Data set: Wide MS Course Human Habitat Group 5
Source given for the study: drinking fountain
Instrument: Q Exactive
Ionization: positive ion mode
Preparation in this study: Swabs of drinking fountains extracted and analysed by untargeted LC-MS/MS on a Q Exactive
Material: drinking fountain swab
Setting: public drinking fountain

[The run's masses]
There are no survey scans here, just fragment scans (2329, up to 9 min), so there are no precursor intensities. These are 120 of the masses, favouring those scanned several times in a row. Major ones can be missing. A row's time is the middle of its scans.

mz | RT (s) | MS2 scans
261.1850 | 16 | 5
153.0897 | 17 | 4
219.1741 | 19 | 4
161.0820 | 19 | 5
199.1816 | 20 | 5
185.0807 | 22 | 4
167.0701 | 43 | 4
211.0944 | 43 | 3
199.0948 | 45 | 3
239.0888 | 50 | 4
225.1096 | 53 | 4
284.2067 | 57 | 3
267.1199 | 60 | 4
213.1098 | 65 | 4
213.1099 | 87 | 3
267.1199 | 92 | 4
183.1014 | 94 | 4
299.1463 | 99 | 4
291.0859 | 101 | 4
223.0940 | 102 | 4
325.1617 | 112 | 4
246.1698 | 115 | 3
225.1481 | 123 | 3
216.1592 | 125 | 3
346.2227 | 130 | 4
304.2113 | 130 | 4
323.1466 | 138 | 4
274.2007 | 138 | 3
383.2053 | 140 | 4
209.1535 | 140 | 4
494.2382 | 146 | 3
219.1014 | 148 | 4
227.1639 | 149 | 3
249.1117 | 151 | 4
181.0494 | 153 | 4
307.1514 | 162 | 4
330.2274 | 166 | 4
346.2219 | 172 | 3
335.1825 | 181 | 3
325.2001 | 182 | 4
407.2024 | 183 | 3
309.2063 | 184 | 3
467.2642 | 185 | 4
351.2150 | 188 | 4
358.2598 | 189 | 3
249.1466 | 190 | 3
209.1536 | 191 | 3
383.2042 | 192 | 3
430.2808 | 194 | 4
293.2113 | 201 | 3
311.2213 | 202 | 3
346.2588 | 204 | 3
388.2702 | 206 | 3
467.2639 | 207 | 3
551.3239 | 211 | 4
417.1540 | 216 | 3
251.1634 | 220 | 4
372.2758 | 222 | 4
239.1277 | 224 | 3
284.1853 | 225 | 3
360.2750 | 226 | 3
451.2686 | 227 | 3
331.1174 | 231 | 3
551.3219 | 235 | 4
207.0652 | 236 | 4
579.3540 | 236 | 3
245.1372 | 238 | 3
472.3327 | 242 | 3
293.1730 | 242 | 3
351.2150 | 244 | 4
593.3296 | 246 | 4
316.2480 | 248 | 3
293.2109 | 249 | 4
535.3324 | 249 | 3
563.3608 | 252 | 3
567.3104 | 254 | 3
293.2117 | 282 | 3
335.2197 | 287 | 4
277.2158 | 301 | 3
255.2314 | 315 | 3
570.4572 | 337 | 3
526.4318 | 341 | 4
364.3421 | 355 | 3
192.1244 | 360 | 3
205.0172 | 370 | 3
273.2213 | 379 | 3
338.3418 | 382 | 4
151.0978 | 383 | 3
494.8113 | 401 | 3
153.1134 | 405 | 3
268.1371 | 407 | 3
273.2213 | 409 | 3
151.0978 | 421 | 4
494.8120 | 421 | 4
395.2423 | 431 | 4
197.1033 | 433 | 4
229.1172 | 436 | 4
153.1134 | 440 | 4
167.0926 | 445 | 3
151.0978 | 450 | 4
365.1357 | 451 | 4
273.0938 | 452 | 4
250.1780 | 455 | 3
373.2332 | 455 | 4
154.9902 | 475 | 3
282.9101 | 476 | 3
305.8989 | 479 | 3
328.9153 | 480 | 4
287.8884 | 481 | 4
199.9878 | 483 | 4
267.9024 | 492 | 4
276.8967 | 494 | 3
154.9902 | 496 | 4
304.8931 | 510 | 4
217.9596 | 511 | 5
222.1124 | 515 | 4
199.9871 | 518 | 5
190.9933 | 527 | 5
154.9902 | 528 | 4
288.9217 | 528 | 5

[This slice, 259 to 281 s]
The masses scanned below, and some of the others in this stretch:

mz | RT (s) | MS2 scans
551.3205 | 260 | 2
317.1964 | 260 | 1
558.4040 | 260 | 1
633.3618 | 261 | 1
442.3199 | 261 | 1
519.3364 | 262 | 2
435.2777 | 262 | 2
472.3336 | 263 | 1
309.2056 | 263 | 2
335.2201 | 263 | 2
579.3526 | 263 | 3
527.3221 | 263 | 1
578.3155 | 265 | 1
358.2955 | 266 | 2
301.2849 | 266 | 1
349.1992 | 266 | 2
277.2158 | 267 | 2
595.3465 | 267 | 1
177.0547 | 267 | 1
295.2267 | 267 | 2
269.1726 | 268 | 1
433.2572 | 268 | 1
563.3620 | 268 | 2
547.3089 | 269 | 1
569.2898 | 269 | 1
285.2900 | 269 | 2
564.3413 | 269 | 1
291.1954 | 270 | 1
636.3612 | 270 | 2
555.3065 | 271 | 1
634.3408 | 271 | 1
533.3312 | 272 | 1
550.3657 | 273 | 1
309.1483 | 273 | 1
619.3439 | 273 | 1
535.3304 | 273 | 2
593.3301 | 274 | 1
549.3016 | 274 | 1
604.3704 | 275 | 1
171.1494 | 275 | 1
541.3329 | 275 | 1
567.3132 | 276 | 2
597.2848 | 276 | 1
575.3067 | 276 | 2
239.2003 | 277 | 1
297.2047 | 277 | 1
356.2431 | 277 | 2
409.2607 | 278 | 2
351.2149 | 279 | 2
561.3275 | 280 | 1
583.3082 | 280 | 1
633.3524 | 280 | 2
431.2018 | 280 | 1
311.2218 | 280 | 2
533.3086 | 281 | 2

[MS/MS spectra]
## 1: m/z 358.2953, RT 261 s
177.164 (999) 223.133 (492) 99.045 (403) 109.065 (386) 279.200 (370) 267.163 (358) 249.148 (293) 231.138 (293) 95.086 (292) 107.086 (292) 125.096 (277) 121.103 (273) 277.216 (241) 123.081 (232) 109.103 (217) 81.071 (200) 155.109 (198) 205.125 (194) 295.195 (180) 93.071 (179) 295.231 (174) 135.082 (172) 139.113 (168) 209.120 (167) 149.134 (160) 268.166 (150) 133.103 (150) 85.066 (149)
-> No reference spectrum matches. Formula candidates: C20H40NO4+ 0.41. By mass alone: 109.065 C7H9O+, 107.086 C8H11+, 99.045 C5H7O2+, 95.086 C7H11+.

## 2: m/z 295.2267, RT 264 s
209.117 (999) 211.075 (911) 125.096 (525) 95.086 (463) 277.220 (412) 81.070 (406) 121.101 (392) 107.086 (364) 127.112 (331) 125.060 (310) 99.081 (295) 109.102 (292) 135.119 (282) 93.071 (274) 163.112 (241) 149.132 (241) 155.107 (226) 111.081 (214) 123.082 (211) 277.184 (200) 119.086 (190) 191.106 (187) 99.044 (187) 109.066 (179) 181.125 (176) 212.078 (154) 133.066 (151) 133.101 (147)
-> C18H31O3+; most likely C18H30O3 as [M+H]+. No structure assigned.
Peak assignments: 81.070: C6H9+; 95.086: C7H11+; 99.044: C5H7O2+; 99.081: C6H11O+; 107.086: C8H11+; 109.102: C8H13+; 111.081: C7H11O+; 119.086: C9H11+; 121.101: C9H13+; 125.060: C7H9O2+; 127.112: C8H15O+; 133.066: C9H9O+; 133.101: C10H13+; 149.132: C11H17+; 155.107: C9H15O2+; 163.112: C11H15O+; 209.117: C12H17O3+ (C6H14 lost)

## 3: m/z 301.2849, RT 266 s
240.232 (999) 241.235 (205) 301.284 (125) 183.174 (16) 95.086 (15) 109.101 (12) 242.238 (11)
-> [M+H]+ of C17H36N2O2; probably lauramidopropyl dimethylamine oxide, CCCCCCCCCCCC(=O)NCCC[N+](C)(C)[O-] or a near isomer. Likely class: Fatty Acyls.
Peak assignments: 240.232: C15H30NO+ (C2H7NO lost); 301.284: precursor

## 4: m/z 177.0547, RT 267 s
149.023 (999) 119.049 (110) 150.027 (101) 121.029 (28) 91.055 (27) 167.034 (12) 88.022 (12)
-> Composition C10H9O3+; not identified further.
Peak assignments: 119.049: C8H7O+ (C2H2O2 lost); 149.023: C8H5O3+ (C2H4 lost)

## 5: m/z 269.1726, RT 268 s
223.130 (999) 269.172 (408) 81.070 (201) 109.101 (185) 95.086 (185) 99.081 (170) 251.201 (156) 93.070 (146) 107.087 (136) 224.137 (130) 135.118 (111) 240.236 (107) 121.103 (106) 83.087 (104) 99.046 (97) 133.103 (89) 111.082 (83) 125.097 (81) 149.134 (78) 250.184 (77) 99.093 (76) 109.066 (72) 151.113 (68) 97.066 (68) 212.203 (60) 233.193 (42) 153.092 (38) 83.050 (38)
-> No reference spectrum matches. No confident formula. Precursor loses C2H6O to 223.130. By mass alone: 99.081 C6H11O+.

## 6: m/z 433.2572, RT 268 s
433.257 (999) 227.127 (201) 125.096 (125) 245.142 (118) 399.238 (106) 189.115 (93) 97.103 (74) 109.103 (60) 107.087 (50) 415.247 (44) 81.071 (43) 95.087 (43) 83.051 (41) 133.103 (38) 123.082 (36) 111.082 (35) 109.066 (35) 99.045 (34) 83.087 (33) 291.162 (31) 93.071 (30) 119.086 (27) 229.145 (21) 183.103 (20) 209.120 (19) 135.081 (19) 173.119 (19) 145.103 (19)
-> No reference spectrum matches. No confident formula. Precursor loses H2O to 415.247. By mass alone: 119.086 C9H11+.

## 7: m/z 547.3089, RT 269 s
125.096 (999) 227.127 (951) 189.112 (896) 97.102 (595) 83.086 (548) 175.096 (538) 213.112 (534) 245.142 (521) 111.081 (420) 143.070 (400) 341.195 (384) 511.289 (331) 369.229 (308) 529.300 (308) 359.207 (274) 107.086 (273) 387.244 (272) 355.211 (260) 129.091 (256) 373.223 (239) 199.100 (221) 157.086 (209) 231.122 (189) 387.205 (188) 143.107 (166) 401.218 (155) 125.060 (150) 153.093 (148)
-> Ion formula probably C27H47O11+.
Peak assignments: 83.086: C6H11+; 97.102: C7H13+; 107.086: C8H11+; 111.081: C7H11O+; 125.060: C7H9O2+; 129.091: C7H13O2+; 143.070: C7H11O3+; 143.107: C8H15O2+; 157.086: C8H13O3+; 175.096: C8H15O4+; 189.112: C9H17O4+; 213.112: C11H17O4+; 227.127: C12H19O4+; 231.122: C11H19O5+; 341.195: C18H29O6+; 355.211: C19H31O6+; 359.207: C18H31O7+; 369.229: C20H33O6+; 373.223: C19H33O7+; 401.218: C20H33O8+; 511.289: C27H43O9+ (2 H2O lost); 529.300: C27H45O10+ (H2O lost)

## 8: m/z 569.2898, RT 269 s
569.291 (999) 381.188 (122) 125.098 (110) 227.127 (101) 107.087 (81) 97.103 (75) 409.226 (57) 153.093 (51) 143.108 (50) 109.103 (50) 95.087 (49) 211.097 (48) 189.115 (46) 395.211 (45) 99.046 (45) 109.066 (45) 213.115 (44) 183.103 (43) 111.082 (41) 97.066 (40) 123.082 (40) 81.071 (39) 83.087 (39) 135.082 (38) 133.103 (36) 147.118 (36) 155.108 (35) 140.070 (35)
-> Ion formula probably C27H46NaO11+. Another ion of the same compound would help confirm this.

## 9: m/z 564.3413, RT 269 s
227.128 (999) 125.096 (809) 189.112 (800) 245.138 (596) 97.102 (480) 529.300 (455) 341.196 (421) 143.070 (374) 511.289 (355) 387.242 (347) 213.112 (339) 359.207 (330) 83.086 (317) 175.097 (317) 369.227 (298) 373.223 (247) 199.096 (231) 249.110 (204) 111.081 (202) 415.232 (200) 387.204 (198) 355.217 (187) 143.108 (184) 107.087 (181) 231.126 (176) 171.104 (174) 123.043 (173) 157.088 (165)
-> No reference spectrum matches. No confident formula. By mass alone: 111.081 C7H11O+, 97.102 C7H13+, 83.086 C6H11+.

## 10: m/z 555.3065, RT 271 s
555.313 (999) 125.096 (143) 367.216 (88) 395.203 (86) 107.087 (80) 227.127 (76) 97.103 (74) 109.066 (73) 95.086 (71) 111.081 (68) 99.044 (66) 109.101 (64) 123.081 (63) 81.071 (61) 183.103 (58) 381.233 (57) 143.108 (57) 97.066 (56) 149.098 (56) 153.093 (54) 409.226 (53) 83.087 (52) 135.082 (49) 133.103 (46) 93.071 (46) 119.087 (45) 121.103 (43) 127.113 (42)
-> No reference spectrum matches. No confident formula. By mass alone: 111.081 C7H11O+, 109.101 C8H13+, 109.066 C7H9O+, 99.044 C5H7O2+, 95.086 C7H11+, 81.071 C6H9+.

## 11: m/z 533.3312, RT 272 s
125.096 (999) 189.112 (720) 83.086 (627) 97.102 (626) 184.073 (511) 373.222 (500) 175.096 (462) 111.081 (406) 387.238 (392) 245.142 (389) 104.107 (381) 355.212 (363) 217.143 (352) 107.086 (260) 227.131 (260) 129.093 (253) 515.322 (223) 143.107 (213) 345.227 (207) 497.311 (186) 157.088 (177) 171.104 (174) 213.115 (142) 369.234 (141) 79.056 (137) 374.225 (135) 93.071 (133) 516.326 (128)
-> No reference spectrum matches. No confident formula. Precursor loses H2O to 515.322, 2 H2O to 497.311. By mass alone: 143.107 C8H15O2+, 111.081 C7H11O+, 107.086 C8H11+, 104.107 C5H14NO+, 97.102 C7H13+, 83.086 C6H11+.

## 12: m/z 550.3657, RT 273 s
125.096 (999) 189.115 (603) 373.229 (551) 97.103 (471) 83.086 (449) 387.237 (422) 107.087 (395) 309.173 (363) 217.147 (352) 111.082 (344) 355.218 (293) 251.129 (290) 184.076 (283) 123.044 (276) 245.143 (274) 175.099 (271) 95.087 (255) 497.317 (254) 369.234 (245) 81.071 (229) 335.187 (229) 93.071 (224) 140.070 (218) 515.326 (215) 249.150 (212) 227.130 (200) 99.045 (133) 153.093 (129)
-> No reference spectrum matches. No confident formula. By mass alone: 83.086 C6H11+.

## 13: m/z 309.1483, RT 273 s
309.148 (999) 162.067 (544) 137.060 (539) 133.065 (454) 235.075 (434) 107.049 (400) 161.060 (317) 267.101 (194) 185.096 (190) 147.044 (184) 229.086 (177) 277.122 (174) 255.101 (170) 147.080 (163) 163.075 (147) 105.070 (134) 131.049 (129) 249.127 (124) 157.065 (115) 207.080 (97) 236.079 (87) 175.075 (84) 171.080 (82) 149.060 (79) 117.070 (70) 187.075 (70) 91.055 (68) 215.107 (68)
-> Composition C20H21O3+; not identified further.
Peak assignments: 91.055: C7H7+; 105.070: C8H9+; 107.049: C7H7O+; 117.070: C9H9+; 131.049: C9H7O+; 133.065: C9H9O+; 137.060: C8H9O2+; 147.044: C9H7O2+; 147.080: C10H11O+; 149.060: C9H9O2+; 157.065: C11H9O+; 161.060: C10H9O2+; 162.067: C10H10O2+•; 163.075: C10H11O2+; 171.080: C12H11O+; 175.075: C11H11O2+; 185.096: C13H13O+; 187.075: C12H11O2+; 207.080: C15H11O+; 215.107: C14H15O2+ (C6H6O lost); 229.086: C14H13O3+ (C6H8 lost); 235.075: C16H11O2+ (C4H10O lost); 249.127: C18H17O+ (C2H4O2 lost); 255.101: C16H15O3+ (C4H6 lost); 267.101: C17H15O3+ (C3H6 lost); 277.122: C19H17O2+ (CH4O lost); 309.148: precursor

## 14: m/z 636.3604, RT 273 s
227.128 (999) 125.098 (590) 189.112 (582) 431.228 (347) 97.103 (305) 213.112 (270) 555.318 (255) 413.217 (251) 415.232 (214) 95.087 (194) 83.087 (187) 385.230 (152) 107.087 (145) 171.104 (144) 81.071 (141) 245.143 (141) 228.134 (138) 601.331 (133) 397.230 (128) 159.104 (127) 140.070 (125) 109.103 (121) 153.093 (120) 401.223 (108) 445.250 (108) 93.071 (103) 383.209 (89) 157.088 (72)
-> C30H54NO13+; most likely C30H50O13 as [M+NH4]+. No structure assigned.
Peak assignments: 93.071: C7H9+; 159.104: C11H13N+•; 171.104: C12H13N+•; 189.112: C9H17O4+; 213.112: C11H17O4+; 227.128: C12H19O4+; 413.217: C21H33O8+; 415.232: C21H35O8+; 431.228: C21H35O9+; 555.318: C29H47O10+

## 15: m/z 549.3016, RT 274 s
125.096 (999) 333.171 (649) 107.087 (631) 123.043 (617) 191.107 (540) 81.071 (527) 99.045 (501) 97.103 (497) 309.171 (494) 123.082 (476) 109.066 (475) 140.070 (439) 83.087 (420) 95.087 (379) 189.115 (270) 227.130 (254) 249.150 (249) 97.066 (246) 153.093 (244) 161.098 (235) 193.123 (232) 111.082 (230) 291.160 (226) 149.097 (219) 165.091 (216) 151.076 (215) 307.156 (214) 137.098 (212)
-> Ion formula probably C31H43F2O6+.
Peak assignments: 95.087: C7H11+; 107.087: C5H12FO+; 109.066: C4H10FO2+; 123.043: C7H7O2+; 137.098: C6H14FO2+; 149.097: C7H14FO2+; 153.093: C6H14FO3+; 161.098: C8H14FO2+; 165.091: C10H13O2+; 193.123: C12H17O2+; 227.130: C9H20FO5+; 307.156: C14H24FO6+
Possible structures for C31H42F2O6 [M+H]+ (probability): 38% CC1CC2C3CCC4=CC(=O)C=CC4(C)C3(F)C(O)CC2(C)C1(OC(=O)C1C(C)(C)C1(C)C)C(=O)OCCF; 62% none of these

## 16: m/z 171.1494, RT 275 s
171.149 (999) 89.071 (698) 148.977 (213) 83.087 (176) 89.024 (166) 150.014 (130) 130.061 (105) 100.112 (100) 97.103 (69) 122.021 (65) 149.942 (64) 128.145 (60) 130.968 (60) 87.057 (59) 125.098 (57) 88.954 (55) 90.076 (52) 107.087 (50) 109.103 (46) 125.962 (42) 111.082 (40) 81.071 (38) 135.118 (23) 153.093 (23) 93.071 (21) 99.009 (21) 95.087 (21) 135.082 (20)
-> C9H19N2O+; most likely C9H18N2O as [M+H]+. No structure assigned.
Peak assignments: 89.071: C3H9N2O+ (C6H10 lost); 100.112: C6H14N+ (C3H5NO lost); 171.149: precursor
Possible structures for C9H18N2O [M+H]+ (probability): 13% 1-Cyclohexyl-3-ethylurea, CCNC(=O)NC1CCCCC1; 87% none of these

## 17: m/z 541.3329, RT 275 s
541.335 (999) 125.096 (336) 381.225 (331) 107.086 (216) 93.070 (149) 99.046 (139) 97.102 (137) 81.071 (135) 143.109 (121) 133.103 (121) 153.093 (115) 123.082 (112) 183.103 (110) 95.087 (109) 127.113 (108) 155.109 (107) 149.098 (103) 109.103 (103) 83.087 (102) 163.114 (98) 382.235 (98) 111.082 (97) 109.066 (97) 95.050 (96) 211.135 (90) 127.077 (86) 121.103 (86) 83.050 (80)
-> Ion formula probably C27H50NaO9+. Another ion of the same compound would help confirm this.

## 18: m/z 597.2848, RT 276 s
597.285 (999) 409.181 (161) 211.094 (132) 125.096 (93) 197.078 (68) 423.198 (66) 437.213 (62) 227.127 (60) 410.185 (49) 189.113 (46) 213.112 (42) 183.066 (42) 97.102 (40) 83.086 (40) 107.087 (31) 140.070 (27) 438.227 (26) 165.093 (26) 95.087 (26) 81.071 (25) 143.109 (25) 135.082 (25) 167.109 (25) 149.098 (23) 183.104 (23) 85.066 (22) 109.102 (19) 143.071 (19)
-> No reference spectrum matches. No confident formula. By mass alone: 143.071 C7H11O3+, 97.102 C7H13+, 83.086 C6H11+.

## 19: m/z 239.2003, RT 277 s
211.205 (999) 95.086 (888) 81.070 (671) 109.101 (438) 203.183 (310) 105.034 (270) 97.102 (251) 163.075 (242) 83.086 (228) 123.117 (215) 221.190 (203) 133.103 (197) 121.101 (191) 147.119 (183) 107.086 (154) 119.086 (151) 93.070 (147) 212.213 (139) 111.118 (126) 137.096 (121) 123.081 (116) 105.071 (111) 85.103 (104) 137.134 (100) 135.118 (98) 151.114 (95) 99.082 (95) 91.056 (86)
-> Composition C15H27O2+; not identified further.
Peak assignments: 81.070: C6H9+; 83.086: C6H11+; 93.070: C7H9+; 95.086: C7H11+; 97.102: C7H13+; 107.086: C8H11+; 109.101: C8H13+; 119.086: C9H11+; 121.101: C9H13+; 123.117: C9H15+; 137.096: C9H13O+; 211.205: C14H27O+ (CO lost); 221.190: C15H25O+ (H2O lost)

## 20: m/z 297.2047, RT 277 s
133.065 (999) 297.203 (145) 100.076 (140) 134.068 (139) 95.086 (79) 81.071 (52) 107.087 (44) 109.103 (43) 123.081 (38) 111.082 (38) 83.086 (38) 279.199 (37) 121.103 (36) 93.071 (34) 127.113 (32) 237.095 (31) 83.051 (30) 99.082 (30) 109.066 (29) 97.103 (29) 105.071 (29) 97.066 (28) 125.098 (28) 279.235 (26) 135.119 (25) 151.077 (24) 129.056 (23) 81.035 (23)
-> Ion formula probably C17H29O4+. Another ion of the same compound would help confirm this.
Peak assignments: 95.086: C7H11+; 133.065: C9H9O+; 297.203: precursor

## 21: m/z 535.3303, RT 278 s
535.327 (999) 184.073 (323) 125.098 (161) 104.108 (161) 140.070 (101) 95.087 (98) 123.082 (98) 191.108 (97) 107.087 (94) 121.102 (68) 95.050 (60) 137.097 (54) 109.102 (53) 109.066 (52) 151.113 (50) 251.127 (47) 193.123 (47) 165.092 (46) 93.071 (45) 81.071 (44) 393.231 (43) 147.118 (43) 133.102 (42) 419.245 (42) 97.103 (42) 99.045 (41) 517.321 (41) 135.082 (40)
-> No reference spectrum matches. No confident formula. Precursor loses H2O to 517.321. By mass alone: 165.092 C10H13O2+, 109.102 C8H13+, 95.050 C6H7O+.

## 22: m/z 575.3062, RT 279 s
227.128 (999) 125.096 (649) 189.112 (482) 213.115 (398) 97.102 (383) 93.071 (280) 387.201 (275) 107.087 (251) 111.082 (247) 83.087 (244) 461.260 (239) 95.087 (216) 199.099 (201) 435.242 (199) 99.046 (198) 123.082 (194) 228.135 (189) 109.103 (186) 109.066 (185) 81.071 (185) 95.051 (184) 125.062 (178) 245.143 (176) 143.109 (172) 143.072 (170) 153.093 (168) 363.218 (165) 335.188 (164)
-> Composition C28H47O12+; not identified further. This scan alone may not settle the call.

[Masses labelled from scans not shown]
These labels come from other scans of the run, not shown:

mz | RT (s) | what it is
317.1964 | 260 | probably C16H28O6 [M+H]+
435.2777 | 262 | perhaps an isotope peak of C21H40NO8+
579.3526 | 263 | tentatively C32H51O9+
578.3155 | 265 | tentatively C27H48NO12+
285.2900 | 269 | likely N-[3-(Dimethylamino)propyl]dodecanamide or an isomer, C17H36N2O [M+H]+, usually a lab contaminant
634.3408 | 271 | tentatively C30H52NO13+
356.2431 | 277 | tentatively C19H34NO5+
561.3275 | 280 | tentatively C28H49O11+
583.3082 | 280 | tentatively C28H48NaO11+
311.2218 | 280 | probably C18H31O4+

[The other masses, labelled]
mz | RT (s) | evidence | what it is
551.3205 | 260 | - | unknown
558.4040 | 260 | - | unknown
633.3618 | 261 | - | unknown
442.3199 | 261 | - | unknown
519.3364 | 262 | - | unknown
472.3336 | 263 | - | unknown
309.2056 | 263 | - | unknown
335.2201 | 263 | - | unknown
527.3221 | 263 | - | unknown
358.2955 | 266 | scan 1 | unknown
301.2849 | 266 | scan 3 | likely lauramidopropyl dimethylamine oxide or an isomer, C17H36N2O2 [M+H]+, usually a lab contaminant
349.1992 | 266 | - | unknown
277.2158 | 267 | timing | probably [M+H-H2O]+ of the molecule that gives 295.2267 (C18H30O3)
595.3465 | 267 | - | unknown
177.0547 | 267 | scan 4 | C10H9O3+
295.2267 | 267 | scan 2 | probably C18H30O3 [M+H]+
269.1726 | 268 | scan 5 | unknown
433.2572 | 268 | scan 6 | unknown
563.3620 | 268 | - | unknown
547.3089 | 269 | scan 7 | tentatively C27H47O11+
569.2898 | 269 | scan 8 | tentatively C27H46NaO11+
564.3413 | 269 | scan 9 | unknown
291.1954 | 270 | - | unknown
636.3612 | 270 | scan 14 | probably C30H50O13 [M+NH4]+
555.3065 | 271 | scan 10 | unknown
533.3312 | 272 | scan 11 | unknown
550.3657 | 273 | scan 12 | unknown
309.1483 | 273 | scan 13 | C20H21O3+
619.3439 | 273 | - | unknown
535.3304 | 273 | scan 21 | unknown
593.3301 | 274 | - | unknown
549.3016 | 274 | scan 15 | tentatively C31H43F2O6+
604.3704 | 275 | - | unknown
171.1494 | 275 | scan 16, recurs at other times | probably C9H18N2O [M+H]+ (perhaps background, or a peak's tail)
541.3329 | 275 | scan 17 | tentatively C27H50NaO9+
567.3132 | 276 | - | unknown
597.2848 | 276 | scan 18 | unknown
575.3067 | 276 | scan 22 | probably C28H47O12+
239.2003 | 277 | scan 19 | C15H27O2+
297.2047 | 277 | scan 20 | tentatively C17H29O4+
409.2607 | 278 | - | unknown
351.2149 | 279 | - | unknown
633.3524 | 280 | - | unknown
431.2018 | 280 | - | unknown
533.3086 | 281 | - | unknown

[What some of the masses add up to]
- At 267 s, 2 masses probably come from one molecule, C18H30O3: 295.2267 [M+H]+ and 277.2158 [M+H-H2O]+.